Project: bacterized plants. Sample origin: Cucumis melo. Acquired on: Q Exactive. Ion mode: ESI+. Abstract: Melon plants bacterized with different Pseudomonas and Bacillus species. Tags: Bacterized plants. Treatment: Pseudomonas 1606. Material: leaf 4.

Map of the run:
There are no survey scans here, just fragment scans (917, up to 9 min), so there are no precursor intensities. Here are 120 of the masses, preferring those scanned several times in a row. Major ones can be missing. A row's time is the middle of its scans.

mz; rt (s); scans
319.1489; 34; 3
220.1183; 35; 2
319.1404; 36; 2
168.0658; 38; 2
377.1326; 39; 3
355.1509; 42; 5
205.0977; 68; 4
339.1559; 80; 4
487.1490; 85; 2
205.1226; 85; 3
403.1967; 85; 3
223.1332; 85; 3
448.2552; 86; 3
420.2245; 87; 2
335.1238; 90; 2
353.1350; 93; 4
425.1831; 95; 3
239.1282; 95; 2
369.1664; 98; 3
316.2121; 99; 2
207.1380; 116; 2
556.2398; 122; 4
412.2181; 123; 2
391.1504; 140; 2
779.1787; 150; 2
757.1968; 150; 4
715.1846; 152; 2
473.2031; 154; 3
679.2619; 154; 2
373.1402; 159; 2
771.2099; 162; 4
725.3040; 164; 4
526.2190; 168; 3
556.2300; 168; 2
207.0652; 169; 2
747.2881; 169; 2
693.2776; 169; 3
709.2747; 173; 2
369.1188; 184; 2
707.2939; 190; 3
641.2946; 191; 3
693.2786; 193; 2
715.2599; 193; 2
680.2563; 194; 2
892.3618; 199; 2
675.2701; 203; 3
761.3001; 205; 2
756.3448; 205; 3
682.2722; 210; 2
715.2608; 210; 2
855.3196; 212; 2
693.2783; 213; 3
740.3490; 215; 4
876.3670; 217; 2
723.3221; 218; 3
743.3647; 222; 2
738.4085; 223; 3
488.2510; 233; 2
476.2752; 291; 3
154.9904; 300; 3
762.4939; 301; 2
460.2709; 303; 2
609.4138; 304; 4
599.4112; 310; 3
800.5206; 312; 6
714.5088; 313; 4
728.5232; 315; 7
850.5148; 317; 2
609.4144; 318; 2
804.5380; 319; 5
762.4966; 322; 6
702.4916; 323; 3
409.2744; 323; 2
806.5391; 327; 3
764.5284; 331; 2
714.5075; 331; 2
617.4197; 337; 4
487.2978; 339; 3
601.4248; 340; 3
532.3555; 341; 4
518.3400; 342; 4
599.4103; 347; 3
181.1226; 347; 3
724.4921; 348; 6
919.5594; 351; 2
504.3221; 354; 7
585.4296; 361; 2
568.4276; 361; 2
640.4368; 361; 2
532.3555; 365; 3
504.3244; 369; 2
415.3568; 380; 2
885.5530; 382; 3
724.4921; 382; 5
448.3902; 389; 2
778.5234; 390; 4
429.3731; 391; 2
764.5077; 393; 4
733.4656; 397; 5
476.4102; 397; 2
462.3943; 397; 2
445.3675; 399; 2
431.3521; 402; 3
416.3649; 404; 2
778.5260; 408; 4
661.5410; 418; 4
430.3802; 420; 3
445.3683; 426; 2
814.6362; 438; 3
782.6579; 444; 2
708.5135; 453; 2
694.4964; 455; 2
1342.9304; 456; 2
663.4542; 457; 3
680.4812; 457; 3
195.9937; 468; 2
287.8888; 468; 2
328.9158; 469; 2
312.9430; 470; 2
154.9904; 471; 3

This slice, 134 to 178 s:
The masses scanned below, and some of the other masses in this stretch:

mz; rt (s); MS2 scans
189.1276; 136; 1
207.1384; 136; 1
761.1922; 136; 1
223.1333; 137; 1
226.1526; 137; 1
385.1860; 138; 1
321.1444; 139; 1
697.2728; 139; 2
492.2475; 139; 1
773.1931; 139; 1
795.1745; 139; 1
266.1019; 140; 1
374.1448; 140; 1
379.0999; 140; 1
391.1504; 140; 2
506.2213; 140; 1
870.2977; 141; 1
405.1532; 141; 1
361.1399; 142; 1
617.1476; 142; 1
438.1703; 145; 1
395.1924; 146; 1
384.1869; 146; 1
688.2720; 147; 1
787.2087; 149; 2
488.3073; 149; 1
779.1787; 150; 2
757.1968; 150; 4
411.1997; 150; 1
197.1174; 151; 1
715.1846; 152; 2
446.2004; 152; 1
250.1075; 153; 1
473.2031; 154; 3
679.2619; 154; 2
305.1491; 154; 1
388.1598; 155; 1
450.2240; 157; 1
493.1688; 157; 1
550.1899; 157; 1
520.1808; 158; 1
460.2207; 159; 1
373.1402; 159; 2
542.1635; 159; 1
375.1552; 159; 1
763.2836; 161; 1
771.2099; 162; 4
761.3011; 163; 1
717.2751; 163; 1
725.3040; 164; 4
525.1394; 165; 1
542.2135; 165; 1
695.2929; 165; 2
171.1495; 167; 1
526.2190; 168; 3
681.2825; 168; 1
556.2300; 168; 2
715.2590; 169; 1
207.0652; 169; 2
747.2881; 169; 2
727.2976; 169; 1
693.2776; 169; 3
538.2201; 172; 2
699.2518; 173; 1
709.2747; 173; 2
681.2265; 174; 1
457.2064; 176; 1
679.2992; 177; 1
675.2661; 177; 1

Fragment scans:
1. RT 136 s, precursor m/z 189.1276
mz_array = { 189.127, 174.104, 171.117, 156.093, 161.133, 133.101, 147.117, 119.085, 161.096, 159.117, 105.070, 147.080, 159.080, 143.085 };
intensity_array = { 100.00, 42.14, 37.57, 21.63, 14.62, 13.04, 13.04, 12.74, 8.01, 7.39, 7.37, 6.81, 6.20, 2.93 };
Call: Ion formula C13H17O+; adduct and structure open. (p = 1.00).
Peak formulas, by exact mass: 105.070 C8H9+ loss of C5H8O; 119.085 C9H11+ loss of C4H6O; 133.101 C10H13+ loss of C3H4O; 143.085 C11H11+ loss of C2H6O; 147.080 C10H11O+ loss of C3H6; 147.117 C11H15+ loss of C2H2O; 156.093 C12H12+•; 159.080 C11H11O+ loss of C2H6; 159.117 C12H15+ loss of CH2O; 161.096 C11H13O+ loss of C2H4; 161.133 C12H17+ loss of CO; 171.117 C13H15+ loss of H2O; 174.104 C12H14O+•; 189.127 C13H17O+ (precursor)

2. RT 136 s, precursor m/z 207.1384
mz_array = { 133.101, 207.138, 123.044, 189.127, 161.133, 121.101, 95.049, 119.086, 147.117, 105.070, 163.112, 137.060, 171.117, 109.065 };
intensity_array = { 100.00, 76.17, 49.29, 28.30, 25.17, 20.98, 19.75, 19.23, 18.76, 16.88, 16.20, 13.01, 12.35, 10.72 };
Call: Ion formula C13H19O2+; adduct and structure open. (p = 1.00).
Peak formulas, by exact mass: 95.049 C6H7O+ loss of C7H12O; 105.070 C8H9+ loss of C5H10O2; 109.065 C7H9O+ loss of C6H10O; 119.086 C9H11+ loss of C4H8O2; 121.101 C9H13+ loss of C4H6O2; 123.044 C7H7O2+ loss of C6H12; 133.101 C10H13+ loss of C3H6O2; 137.060 C8H9O2+ loss of C5H10; 147.117 C11H15+ loss of C2H4O2; 161.133 C12H17+ loss of CH2O2; 163.112 C11H15O+ loss of C2H4O; 171.117 C13H15+ loss of 2 H2O; 189.127 C13H17O+ loss of H2O; 207.138 C13H19O2+ (precursor)

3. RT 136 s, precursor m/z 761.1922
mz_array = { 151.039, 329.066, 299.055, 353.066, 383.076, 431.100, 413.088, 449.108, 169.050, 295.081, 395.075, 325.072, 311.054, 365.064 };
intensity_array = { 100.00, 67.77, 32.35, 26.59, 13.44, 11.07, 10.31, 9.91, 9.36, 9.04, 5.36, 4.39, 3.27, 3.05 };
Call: C35H37O19+; most likely C35H36O19 as [M+H]+. No structure assigned. (p = 1.00).
Ranked candidates for C35H36O19 [M+H]+: COc1cc(C(=O)OCC2OC(OC3C(c4c(O)cc5oc(-c6ccc(O)c(O)c6)cc(=O)c5c4O)OC(CO)C(O)C3O)C(O)C(O)C2O)ccc1O (in silico) (0.16); COc1cc(C(=O)OCC2OC(Oc3cc4oc(-c5ccc(O)c(O)c5)cc(=O)c4c(O)c3C3OC(CO)C(O)C(O)C3O)C(O)C(O)C2O)ccc1O (in silico) (0.06); something else (0.78)
Peak formulas, by exact mass: 151.039 C8H7O3+; 169.050 C8H9O4+; 295.081 C14H15O7+; 299.055 C16H11O6+; 325.072 C18H13O6+; 329.066 C17H13O7+; 353.066 C19H13O7+; 383.076 C20H15O8+; 395.075 C21H15O8+; 413.088 C21H17O9+; 449.108 C21H21O11+

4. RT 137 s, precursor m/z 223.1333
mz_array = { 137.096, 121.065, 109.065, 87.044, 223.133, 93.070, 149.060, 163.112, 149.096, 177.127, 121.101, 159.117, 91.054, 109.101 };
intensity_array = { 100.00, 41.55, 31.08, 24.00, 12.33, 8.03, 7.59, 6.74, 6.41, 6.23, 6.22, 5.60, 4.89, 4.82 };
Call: Ion formula C13H19O3+; adduct and structure open. (p = 1.00).
Peak formulas, by exact mass: 87.044 C4H7O2+ loss of C9H12O; 91.054 C7H7+ loss of C6H12O3; 93.070 C7H9+ loss of C6H10O3; 109.065 C7H9O+ loss of C6H10O2; 109.101 C8H13+ loss of C5H6O3; 121.065 C8H9O+ loss of C5H10O2; 121.101 C9H13+ loss of C4H6O3; 137.096 C9H13O+ loss of C4H6O2; 149.060 C9H9O2+ loss of C4H10O; 149.096 C10H13O+ loss of C3H6O2; 159.117 C12H15+ loss of CH2O2 + H2O; 163.112 C11H15O+ loss of C2H4O2; 177.127 C12H17O+ loss of CH2O2; 223.133 C13H19O3+ (precursor)

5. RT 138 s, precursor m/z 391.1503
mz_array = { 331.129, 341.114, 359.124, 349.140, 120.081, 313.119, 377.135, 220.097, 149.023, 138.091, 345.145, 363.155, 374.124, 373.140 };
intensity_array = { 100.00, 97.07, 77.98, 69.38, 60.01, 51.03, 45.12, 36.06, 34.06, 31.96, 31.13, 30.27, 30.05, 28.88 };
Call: C19H23N2O7+; most likely C19H22N2O7 as [M+H]+. No structure assigned. (p = 0.76).
Peak formulas, by exact mass: 120.081 C8H10N+; 138.091 C8H12NO+; 149.023 C8H5O3+; 220.097 C12H14NO3+ loss of C7H9NO4; 313.119 C17H17N2O4+ loss of C2H6O3; 331.129 C17H19N2O5+ loss of C2H4O2; 341.114 C18H17N2O5+; 345.145 C18H21N2O5+ loss of CH2O2; 349.140 C17H21N2O6+ loss of C2H2O; 359.124 C18H19N2O6+ loss of CH4O; 363.155 C18H23N2O6+ loss of CO; 373.140 C19H21N2O6+ loss of H2O; 374.124 C19H20NO7+ loss of NH3; 377.135 C18H21N2O7+ loss of CH2

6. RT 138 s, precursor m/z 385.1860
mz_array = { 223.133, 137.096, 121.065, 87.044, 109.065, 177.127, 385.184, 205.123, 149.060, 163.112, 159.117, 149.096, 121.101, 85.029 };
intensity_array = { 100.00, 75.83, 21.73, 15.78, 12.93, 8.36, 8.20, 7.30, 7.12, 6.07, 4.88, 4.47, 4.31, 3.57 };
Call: C19H29O8+; most likely C19H28O8 as [M+H]+. No structure assigned. (p = 0.98).
Ranked candidates for C19H28O8 [M+H]+: CC1=CC(=O)CC(C)(C)C1C=CC(=O)COC1OC(CO)C(O)C(O)C1O (in silico) (0.10); Excoecarioside B, CC1C=CC2(O1)C(COC1OC(CO)C(O)C(O)C1O)=CC(=O)CC2(C)C (0.07); something else (0.83)
Peak formulas, by exact mass: 87.044 C4H7O2+; 109.065 C7H9O+; 121.065 C8H9O+; 121.101 C9H13+; 137.096 C9H13O+; 149.060 C9H9O2+; 149.096 C10H13O+; 159.117 C12H15+; 163.112 C11H15O+; 177.127 C12H17O+; 205.123 C13H17O2+ loss of C6H12O6; 223.133 C13H19O3+ loss of C6H10O5; 385.184 C19H29O8+ (precursor)

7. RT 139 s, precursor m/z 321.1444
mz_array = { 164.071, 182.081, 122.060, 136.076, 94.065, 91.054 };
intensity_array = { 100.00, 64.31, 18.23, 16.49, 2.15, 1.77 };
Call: Ion formula C16H21N2O5+; adduct and structure open. (p = 0.98).
Peak formulas, by exact mass: 122.060 C7H8NO+ loss of C9H13NO4; 136.076 C8H10NO+ loss of C8H11NO4; 164.071 C9H10NO2+ loss of C7H11NO3; 182.081 C9H12NO3+ loss of C7H9NO2

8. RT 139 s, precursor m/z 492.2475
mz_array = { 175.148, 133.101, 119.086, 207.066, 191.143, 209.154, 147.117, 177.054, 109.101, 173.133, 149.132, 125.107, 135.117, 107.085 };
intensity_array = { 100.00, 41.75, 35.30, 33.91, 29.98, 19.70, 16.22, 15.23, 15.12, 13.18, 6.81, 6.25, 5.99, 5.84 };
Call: C22H38NO11+; most likely C22H34O11 as [M+NH4]+. No structure assigned. (p = 0.96).
Peak formulas, by exact mass: 107.085 C8H11+; 109.101 C8H13+; 119.086 C9H11+; 133.101 C10H13+; 135.117 C10H15+; 147.117 C11H15+; 149.132 C11H17+; 173.133 C13H17+; 175.148 C13H19+; 177.054 C10H9O3+; 191.143 C13H19O+; 207.066 C11H11O4+; 209.154 C13H21O2+

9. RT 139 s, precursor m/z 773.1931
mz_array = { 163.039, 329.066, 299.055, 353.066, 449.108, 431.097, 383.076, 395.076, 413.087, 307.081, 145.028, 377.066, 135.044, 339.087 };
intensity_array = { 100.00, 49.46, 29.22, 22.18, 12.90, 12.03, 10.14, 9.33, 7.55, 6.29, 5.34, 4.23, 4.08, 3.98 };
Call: C36H37O19+; most likely C36H36O19 as [M+H]+. No structure assigned. (p = 1.00).
Ranked candidates for C36H36O19 [M+H]+: O=C(C=Cc1ccc(O)c(O)c1)OCC1OC(OC2C(c3c(O)cc4oc(-c5ccc(O)c(O)c5)cc(=O)c4c3O)OC(CO)C(O)C2O)C(O)C(O)C1O (in silico) (0.14); O=C(C=Cc1ccc(O)c(O)c1)OCC1OC(Oc2cc3oc(-c4ccc(O)c(O)c4)cc(=O)c3c(O)c2C2OC(CO)C(O)C(O)C2O)C(O)C(O)C1O (in silico) (0.06); something else (0.80)
Peak formulas, by exact mass: 135.044 C8H7O2+; 145.028 C9H5O2+; 163.039 C9H7O3+; 299.055 C16H11O6+; 307.081 C15H15O7+; 329.066 C17H13O7+; 353.066 C19H13O7+; 377.066 C21H13O7+; 383.076 C20H15O8+; 395.076 C21H15O8+; 413.087 C21H17O9+; 431.097 C21H19O10+; 449.108 C21H21O11+

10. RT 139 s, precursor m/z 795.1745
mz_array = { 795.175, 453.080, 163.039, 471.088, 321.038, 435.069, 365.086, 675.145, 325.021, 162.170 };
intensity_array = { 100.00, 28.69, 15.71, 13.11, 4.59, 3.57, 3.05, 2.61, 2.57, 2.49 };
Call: Elutes with scan 9, and together they fit one molecule, C36H36O19, as [M+H]+ there and [M+Na]+ here. That would make the ion C36H36NaO19+.
Ranked candidates for C36H36O19 [M+Na]+: O=C(C=Cc1ccc(O)c(O)c1)OCC1OC(OC2C(c3c(O)cc4oc(-c5ccc(O)c(O)c5)cc(=O)c4c3O)OC(CO)C(O)C2O)C(O)C(O)C1O (in silico) (0.18); O=C(C=Cc1ccc(O)c(O)c1)OCC1OC(Oc2cc3oc(-c4ccc(O)c(O)c4)cc(=O)c3c(O)c2C2OC(CO)C(O)C(O)C2O)C(O)C(O)C1O (in silico) (0.03); something else (0.79)
Peak formulas, by exact mass: 163.039 C9H7O3+; 321.038 C16H10NaO6+; 435.069 C21H16NaO9+; 453.080 C21H18NaO10+; 471.088 C21H20NaO11+; 795.175 C36H36NaO19+ (precursor)

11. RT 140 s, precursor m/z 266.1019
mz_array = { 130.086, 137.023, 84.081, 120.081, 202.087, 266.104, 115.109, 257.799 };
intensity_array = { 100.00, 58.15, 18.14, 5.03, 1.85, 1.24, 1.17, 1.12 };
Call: C13H16NO5+; most likely C13H15NO5 as [M+H]+. No structure assigned. (p = 1.00).
Ranked candidates for C13H15NO5 [M+H]+: 1-(2,4-dihydroxybenzoyl)piperidine-2-carboxylic acid, O=C(O)C1CCCCN1C(=O)c1ccc(O)cc1O (0.16); 1-(2,5-dihydroxybenzoyl)piperidine-2-carboxylic acid, O=C(O)C1CCCCN1C(=O)c1cc(O)ccc1O (0.04); CC1(C(=O)O)CCCN1C(=O)c1ccc(O)cc1O (0.04); 1-(2,3-dihydroxybenzoyl)piperidine-2-carboxylic acid, O=C(O)C1CCCCN1C(=O)c1cccc(O)c1O (0.04); something else (0.72)
Peak formulas, by exact mass: 84.081 C5H10N+ loss of C8H6O5; 120.081 C8H10N+ loss of C5H6O5; 130.086 C6H12NO2+ loss of C7H4O3; 137.023 C7H5O3+ loss of C6H11NO2; 266.104 C13H16NO5+ (precursor)

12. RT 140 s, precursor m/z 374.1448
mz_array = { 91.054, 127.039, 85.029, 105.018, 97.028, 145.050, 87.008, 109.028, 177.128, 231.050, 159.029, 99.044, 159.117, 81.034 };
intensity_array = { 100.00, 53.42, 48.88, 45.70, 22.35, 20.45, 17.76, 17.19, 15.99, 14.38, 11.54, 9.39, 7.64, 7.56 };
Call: [M+NH4]+ of C16H20O9; a weak lead is O=C(O)CC(=O)OCC1OC(OCc2ccccc2)C(O)C(O)C1O or something close to it. (p = 0.56). Class: Organooxygen compounds.
Peak formulas, by exact mass: 81.034 C5H5O+; 85.029 C4H5O2+; 87.008 C3H3O3+; 91.054 C7H7+; 97.028 C5H5O2+; 99.044 C5H7O2+; 105.018 C3H5O4+; 109.028 C6H5O2+; 127.039 C6H7O3+; 145.050 C6H9O4+; 159.029 C6H7O5+; 159.117 C12H15+; 177.128 C12H17O+ loss of C4H7NO8; 231.050 C9H11O7+ loss of C7H13NO2

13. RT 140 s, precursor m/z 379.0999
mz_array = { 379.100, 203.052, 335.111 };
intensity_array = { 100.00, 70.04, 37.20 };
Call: Comes out with scan 12, and together they fit one molecule, C16H20O9, as [M+NH4]+ there and [M+Na]+ here. So this ion is probably C16H20NaO9+.
Peak formulas, by exact mass: 203.052 C6H12NaO6+ loss of C10H8O3; 335.111 C15H20NaO7+ loss of CO2; 379.100 C16H20NaO9+ (precursor)

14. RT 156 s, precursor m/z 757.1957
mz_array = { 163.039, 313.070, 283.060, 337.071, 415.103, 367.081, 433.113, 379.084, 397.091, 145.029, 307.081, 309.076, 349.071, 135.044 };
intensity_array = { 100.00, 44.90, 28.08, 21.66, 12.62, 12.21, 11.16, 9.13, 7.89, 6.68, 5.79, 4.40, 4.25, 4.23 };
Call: [M+H]+ of C36H36O18; a weak lead is O=C(C=Cc1ccc(O)c(O)c1)OCC1OC(OC2C(c3c(O)cc4oc(-c5ccc(O)cc5)cc(=O)c4c3O)OC(CO)C(O)C2O)C(O)C(O)C1O or something close to it. (p = 0.53).
Ranked candidates for C36H36O18 [M+H]+: O=C(C=Cc1ccc(O)c(O)c1)OCC1OC(OC2C(c3c(O)cc4oc(-c5ccc(O)cc5)cc(=O)c4c3O)OC(CO)C(O)C2O)C(O)C(O)C1O (0.23); Isovitexin 7-O-(6'''-caffeoyl)-glucopyranoside, O=C(C=Cc1ccc(O)c(O)c1)OCC1OC(Oc2cc3oc(-c4ccc(O)cc4)cc(=O)c3c(O)c2C2OC(CO)C(O)C(O)C2O)C(O)C(O)C1O (0.08); something else (0.69)
Peak formulas, by exact mass: 135.044 C8H7O2+; 145.029 C9H5O2+; 163.039 C9H7O3+; 283.060 C16H11O5+; 307.081 C15H15O7+; 309.076 C18H13O5+; 313.070 C17H13O6+; 337.071 C19H13O6+; 349.071 C20H13O6+; 367.081 C20H15O7+; 397.091 C21H17O8+; 415.103 C21H19O9+; 433.113 C21H21O10+

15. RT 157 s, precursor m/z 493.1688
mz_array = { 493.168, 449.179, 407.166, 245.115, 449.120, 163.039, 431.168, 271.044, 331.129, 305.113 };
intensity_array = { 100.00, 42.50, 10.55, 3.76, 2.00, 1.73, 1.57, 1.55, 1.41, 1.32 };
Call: C22H30NaO11+; most likely C22H30O11 as [M+Na]+. No structure assigned. (p = 0.96).
Peak formulas, by exact mass: 163.039 C9H7O3+; 245.115 C13H18NaO3+; 449.179 C21H30NaO9+ loss of CO2; 493.168 C22H30NaO11+ (precursor)

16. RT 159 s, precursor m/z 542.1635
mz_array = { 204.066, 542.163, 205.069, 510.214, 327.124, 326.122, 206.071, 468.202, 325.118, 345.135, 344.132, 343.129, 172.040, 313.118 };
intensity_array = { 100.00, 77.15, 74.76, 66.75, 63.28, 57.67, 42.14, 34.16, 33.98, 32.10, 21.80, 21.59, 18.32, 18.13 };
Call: C25H29NNaO11+; most likely C25H29NO11 as [M+Na]+. No structure assigned. (p = 0.92). Class: Cinnamic acids and derivatives. Another ion of the same compound would help confirm this.
Peak formulas, by exact mass: 172.040 C10H6NO2+; 204.066 C11H10NO3+; 205.069 C6H14NaO6+; 326.122 C13H21NNaO7+; 327.124 C19H19O5+; 344.132 C13H23NNaO8+ loss of C12H6O3; 542.163 C25H29NNaO11+ (precursor)

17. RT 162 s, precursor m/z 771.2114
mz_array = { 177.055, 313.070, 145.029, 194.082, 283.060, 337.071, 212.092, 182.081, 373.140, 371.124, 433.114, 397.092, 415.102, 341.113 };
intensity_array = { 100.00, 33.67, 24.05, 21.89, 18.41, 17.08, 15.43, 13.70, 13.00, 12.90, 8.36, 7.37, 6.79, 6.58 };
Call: Ion formula C37H39O18+; adduct and structure open. (p = 0.90). Class: Flavonoids. A better scan would help confirm this.
Peak formulas, by exact mass: 145.029 C9H5O2+; 177.055 C10H9O3+; 283.060 C16H11O5+; 313.070 C17H13O6+; 337.071 C19H13O6+; 397.092 C21H17O8+; 415.102 C21H19O9+; 433.114 C21H21O10+

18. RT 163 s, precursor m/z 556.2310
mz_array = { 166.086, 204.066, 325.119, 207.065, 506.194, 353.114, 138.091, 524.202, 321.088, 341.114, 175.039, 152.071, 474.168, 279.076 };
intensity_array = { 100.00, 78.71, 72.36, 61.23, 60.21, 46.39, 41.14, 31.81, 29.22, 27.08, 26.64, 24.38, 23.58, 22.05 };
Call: Best ion formula, uncertain: C28H34N3O9+. (p = 0.51).
Peak formulas, by exact mass: 138.091 C8H12NO+; 152.071 C8H10NO2+; 166.086 C9H12NO2+; 175.039 C10H7O3+; 204.066 C11H10NO3+; 207.065 C11H11O4+; 279.076 C16H11N2O3+; 321.088 C18H13N2O4+; 325.119 C18H17N2O4+; 341.114 C18H17N2O5+; 353.114 C19H17N2O5+; 506.194 C27H28N3O7+; 524.202 C27H30N3O8+ loss of CH4O

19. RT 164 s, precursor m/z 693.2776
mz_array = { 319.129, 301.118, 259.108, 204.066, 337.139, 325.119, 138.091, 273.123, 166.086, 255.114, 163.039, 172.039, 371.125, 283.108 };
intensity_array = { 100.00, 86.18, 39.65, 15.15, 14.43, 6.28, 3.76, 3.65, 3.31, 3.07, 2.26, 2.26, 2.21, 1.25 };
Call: Best ion formula, uncertain: C35H41N4O11+. (p = 0.74). Class: Tetrapyrroles and derivatives.
Peak formulas, by exact mass: 204.066 C11H10NO3+; 259.108 C14H15N2O3+; 301.118 C16H17N2O4+; 319.129 C16H19N2O5+; 325.119 C18H17N2O4+; 337.139 C16H21N2O6+

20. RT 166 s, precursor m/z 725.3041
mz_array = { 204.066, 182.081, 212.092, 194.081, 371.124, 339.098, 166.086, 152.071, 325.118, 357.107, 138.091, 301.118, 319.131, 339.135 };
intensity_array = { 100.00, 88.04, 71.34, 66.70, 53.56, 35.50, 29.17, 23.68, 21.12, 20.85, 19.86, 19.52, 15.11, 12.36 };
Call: Fragments with one fitting formula: 152.071 C8H10NO2+, 138.091 C8H12NO+. No formula scored well. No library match.

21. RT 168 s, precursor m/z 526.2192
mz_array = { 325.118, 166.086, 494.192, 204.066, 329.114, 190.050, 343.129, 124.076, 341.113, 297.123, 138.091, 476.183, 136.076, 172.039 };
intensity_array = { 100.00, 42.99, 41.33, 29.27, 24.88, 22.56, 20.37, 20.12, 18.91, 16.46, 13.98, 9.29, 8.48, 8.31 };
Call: C27H32N3O8+; most likely C27H31N3O8 as [M+H]+. No structure assigned. (p = 0.85). Class: Tetrapyrroles and derivatives.
Peak formulas, by exact mass: 124.076 C7H10NO+; 136.076 C8H10NO+; 138.091 C8H12NO+; 166.086 C9H12NO2+; 172.039 C10H6NO2+; 190.050 C10H8NO3+; 204.066 C11H10NO3+; 297.123 C17H17N2O3+; 325.118 C18H17N2O4+; 329.114 C17H17N2O5+ loss of C10H15NO3; 341.113 C18H17N2O5+ loss of C9H15NO3; 343.129 C18H19N2O5+ loss of C9H13NO3; 476.183 C26H26N3O6+; 494.192 C26H28N3O7+ loss of CH4O

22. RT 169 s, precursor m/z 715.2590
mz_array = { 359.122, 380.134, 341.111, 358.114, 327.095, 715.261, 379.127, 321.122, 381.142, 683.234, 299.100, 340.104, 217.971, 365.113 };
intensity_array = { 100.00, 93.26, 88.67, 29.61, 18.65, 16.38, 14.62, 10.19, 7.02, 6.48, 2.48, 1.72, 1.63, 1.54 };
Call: Best ion formula, uncertain: C35H40N4NaO11+. (p = 0.57).
Peak formulas, by exact mass: 321.122 C17H18N2NaO3+; 327.095 C15H16N2NaO5+; 341.111 C16H18N2NaO5+; 358.114 C15H20NO9+; 359.122 C16H20N2NaO6+; 379.127 C19H20N2NaO5+; 380.134 C18H22NO8+; 381.142 C19H22N2NaO5+; 683.234 C34H36N4NaO10+ loss of CH4O; 715.261 C35H40N4NaO11+ (precursor)

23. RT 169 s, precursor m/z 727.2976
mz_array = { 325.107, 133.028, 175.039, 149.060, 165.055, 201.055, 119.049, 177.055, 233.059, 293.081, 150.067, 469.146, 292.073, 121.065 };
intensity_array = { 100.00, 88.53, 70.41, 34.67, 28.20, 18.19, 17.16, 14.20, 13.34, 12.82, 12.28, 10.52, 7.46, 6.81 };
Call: Fragments with one fitting formula: 121.065 C8H9O+. Ranked ion formulas (unconfirmed): C39H43N4O10+, score 0.10. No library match.

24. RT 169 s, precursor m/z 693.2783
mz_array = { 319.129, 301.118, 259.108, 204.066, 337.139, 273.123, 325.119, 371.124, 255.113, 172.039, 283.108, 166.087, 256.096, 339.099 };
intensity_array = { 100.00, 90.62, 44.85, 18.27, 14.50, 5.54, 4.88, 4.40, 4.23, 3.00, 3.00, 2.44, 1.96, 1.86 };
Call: C35H41N4O11+; most likely C35H40N4O11 as [M+H]+. No structure assigned. (p = 0.71).
Peak formulas, by exact mass: 204.066 C11H10NO3+; 255.113 C15H15N2O2+; 259.108 C14H15N2O3+; 273.123 C15H17N2O3+; 301.118 C16H17N2O4+; 319.129 C16H19N2O5+; 325.119 C18H17N2O4+; 337.139 C16H21N2O6+; 371.124 C19H19N2O6+

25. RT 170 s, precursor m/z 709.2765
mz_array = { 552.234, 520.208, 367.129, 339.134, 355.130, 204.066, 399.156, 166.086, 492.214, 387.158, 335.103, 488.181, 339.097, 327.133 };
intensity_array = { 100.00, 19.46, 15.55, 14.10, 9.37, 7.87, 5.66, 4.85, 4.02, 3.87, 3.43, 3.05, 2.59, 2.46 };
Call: Ranked ion formulas (unconfirmed): C40H41N2O10+, score 0.23. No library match.

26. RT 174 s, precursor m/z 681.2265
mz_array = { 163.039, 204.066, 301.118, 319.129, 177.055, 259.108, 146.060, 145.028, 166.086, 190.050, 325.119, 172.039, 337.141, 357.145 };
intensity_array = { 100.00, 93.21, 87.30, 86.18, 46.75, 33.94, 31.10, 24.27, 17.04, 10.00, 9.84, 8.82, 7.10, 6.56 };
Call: Best ion formula, uncertain: C34H37N2O13+. (p = 0.51).
Peak formulas, by exact mass: 145.028 C9H5O2+; 146.060 C9H8NO+; 163.039 C9H7O3+; 166.086 C9H12NO2+; 172.039 C10H6NO2+; 177.055 C10H9O3+; 190.050 C10H8NO3+; 204.066 C11H10NO3+; 259.108 C14H15N2O3+; 301.118 C16H17N2O4+; 319.129 C16H19N2O5+; 325.119 C18H17N2O4+; 357.145 C19H21N2O5+

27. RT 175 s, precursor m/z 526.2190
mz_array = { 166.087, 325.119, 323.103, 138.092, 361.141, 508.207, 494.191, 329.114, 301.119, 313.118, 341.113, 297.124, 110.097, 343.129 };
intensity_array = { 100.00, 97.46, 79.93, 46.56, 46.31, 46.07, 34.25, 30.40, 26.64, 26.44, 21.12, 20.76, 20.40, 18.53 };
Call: C27H32N3O8+; most likely C27H31N3O8 as [M+H]+. No structure assigned. (p = 0.86).
Peak formulas, by exact mass: 110.097 C7H12N+; 138.092 C8H12NO+; 166.087 C9H12NO2+; 297.124 C17H17N2O3+; 301.119 C16H17N2O4+; 313.118 C17H17N2O4+; 323.103 C18H15N2O4+; 325.119 C18H17N2O4+; 329.114 C17H17N2O5+ loss of C10H15NO3; 341.113 C18H17N2O5+ loss of C9H15NO3; 343.129 C18H19N2O5+ loss of C9H13NO3; 361.141 C18H21N2O6+ loss of C9H11NO2; 494.191 C26H28N3O7+ loss of CH4O; 508.207 C27H30N3O7+ loss of H2O

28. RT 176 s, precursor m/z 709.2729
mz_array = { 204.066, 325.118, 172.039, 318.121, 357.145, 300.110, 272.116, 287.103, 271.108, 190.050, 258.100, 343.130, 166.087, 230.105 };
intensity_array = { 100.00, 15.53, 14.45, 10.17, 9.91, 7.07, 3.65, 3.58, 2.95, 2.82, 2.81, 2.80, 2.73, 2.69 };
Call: Best ion formula, uncertain: C35H41N4O12+. (p = 0.58).
Ranked candidates for C35H40N4O12 [M+H]+: COC(=O)C1C(=O)c2c([nH]c(Cc3[nH]c(C=O)c(C)c3CCO)c2C)C1c1[nH]c(CC2NC(=O)C(C(O)CO)=C2C(=O)O)c(C)c1CCC(=O)O (in silico) (0.12); something else (0.88)
Peak formulas, by exact mass: 172.039 C10H6NO2+; 204.066 C11H10NO3+; 318.121 C16H18N2O5+•; 325.118 C18H17N2O4+; 357.145 C19H21N2O5+

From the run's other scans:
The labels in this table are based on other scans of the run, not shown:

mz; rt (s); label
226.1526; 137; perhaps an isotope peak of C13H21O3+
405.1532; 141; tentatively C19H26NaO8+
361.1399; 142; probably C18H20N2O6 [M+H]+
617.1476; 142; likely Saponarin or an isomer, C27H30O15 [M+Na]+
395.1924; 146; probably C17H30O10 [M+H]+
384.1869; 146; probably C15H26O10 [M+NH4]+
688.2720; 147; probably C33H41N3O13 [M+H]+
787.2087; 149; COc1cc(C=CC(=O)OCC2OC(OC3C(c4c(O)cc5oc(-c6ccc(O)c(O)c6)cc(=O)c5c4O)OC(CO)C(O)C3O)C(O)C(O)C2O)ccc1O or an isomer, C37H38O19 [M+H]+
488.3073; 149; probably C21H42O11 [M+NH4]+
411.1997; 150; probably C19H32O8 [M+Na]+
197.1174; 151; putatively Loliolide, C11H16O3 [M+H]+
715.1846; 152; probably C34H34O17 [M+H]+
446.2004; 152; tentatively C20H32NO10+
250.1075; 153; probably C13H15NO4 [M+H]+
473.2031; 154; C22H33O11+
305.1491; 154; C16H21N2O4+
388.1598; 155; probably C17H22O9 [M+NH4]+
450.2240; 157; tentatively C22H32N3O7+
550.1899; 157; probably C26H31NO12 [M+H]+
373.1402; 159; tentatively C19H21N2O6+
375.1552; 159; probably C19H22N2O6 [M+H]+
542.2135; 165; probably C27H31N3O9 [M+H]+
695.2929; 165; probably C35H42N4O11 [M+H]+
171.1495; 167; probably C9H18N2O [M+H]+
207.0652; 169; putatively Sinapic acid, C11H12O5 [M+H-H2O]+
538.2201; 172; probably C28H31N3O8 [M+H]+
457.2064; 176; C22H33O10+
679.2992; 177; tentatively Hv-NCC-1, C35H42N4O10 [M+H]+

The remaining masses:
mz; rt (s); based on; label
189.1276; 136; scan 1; C13H17O+
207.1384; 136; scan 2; C13H19O2+
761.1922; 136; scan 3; probably C35H36O19 [M+H]+
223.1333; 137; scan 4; C13H19O3+
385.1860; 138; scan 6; probably C19H28O8 [M+H]+
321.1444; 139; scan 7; C16H21N2O5+
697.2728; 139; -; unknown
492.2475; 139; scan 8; probably C22H34O11 [M+NH4]+
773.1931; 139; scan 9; probably C36H36O19 [M+H]+
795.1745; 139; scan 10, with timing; probably [M+Na]+ of the molecule that gives 773.1931 (C36H36O19)
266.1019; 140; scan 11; probably C13H15NO5 [M+H]+
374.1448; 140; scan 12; tentatively O=C(O)CC(=O)OCC1OC(OCc2ccccc2)C(O)C(O)C1O or an isomer, C16H20O9 [M+NH4]+
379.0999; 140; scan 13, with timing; probably [M+Na]+ of the molecule that gives 374.1448 (tentatively O=C(O)CC(=O)OCC1OC(OCc2ccccc2)C(O)C(O)C1O or an isomer)
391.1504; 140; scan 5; probably C19H22N2O7 [M+H]+
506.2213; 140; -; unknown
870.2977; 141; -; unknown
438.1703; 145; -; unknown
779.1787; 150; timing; probably [M+Na]+ of the molecule that gives 757.1968 (C36H36O18)
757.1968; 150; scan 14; tentatively O=C(C=Cc1ccc(O)c(O)c1)OCC1OC(OC2C(c3c(O)cc4oc(-c5ccc(O)cc5)cc(=O)c4c3O)OC(CO)C(O)C2O)C(O)C(O)C1O or an isomer, C36H36O18 [M+H]+
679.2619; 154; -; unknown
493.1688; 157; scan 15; probably C22H30O11 [M+Na]+
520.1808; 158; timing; probably [M+H]+ of the molecule that gives 542.1635 (C25H29NO11)
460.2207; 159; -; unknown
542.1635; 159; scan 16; probably C25H29NO11 [M+Na]+
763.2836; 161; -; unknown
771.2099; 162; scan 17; probably C37H39O18+
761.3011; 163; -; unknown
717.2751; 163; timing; probably [M+Na]+ of the molecule that gives 695.2929 (C35H42N4O11)
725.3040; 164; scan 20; unknown
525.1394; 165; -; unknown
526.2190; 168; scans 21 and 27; probably C27H31N3O8 [M+H]+
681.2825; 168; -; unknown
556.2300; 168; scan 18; tentatively C28H34N3O9+
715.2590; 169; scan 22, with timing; probably [M+Na]+ of the molecule that gives 693.2776 (C35H40N4O11)
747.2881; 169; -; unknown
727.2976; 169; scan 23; unknown
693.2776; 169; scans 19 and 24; probably C35H40N4O11 [M+H]+
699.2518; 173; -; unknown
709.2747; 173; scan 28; tentatively C35H41N4O12+
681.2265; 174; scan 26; tentatively C34H37N2O13+
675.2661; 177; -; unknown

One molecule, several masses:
- At 139 s, 2 masses probably come from one molecule, C36H36O19: 773.1931 [M+H]+ and 795.1745 [M+Na]+.
- At 140 s, 2 masses probably come from one molecule, tentatively O=C(O)CC(=O)OCC1OC(OCc2ccccc2)C(O)C(O)C1O or an isomer (C16H20O9): 374.1448 [M+NH4]+ and 379.0999 [M+Na]+.
- At 150 s, 2 masses probably come from one molecule, tentatively O=C(C=Cc1ccc(O)c(O)c1)OCC1OC(OC2C(c3c(O)cc4oc(-c5ccc(O)cc5)cc(=O)c4c3O)OC(CO)C(O)C2O)C(O)C(O)C1O or an isomer (C36H36O18): 757.1968 [M+H]+ and 779.1787 [M+Na]+.
- At 159 s, 2 masses probably come from one molecule, C25H29NO11: 542.1635 [M+Na]+ and 520.1808 [M+H]+.
- At 165 s, 2 masses probably come from one molecule, C35H42N4O11: 695.2929 [M+H]+ and 717.2751 [M+Na]+.
- At 169 s, 2 masses probably come from one molecule, C35H40N4O11: 693.2776 [M+H]+ and 715.2590 [M+Na]+.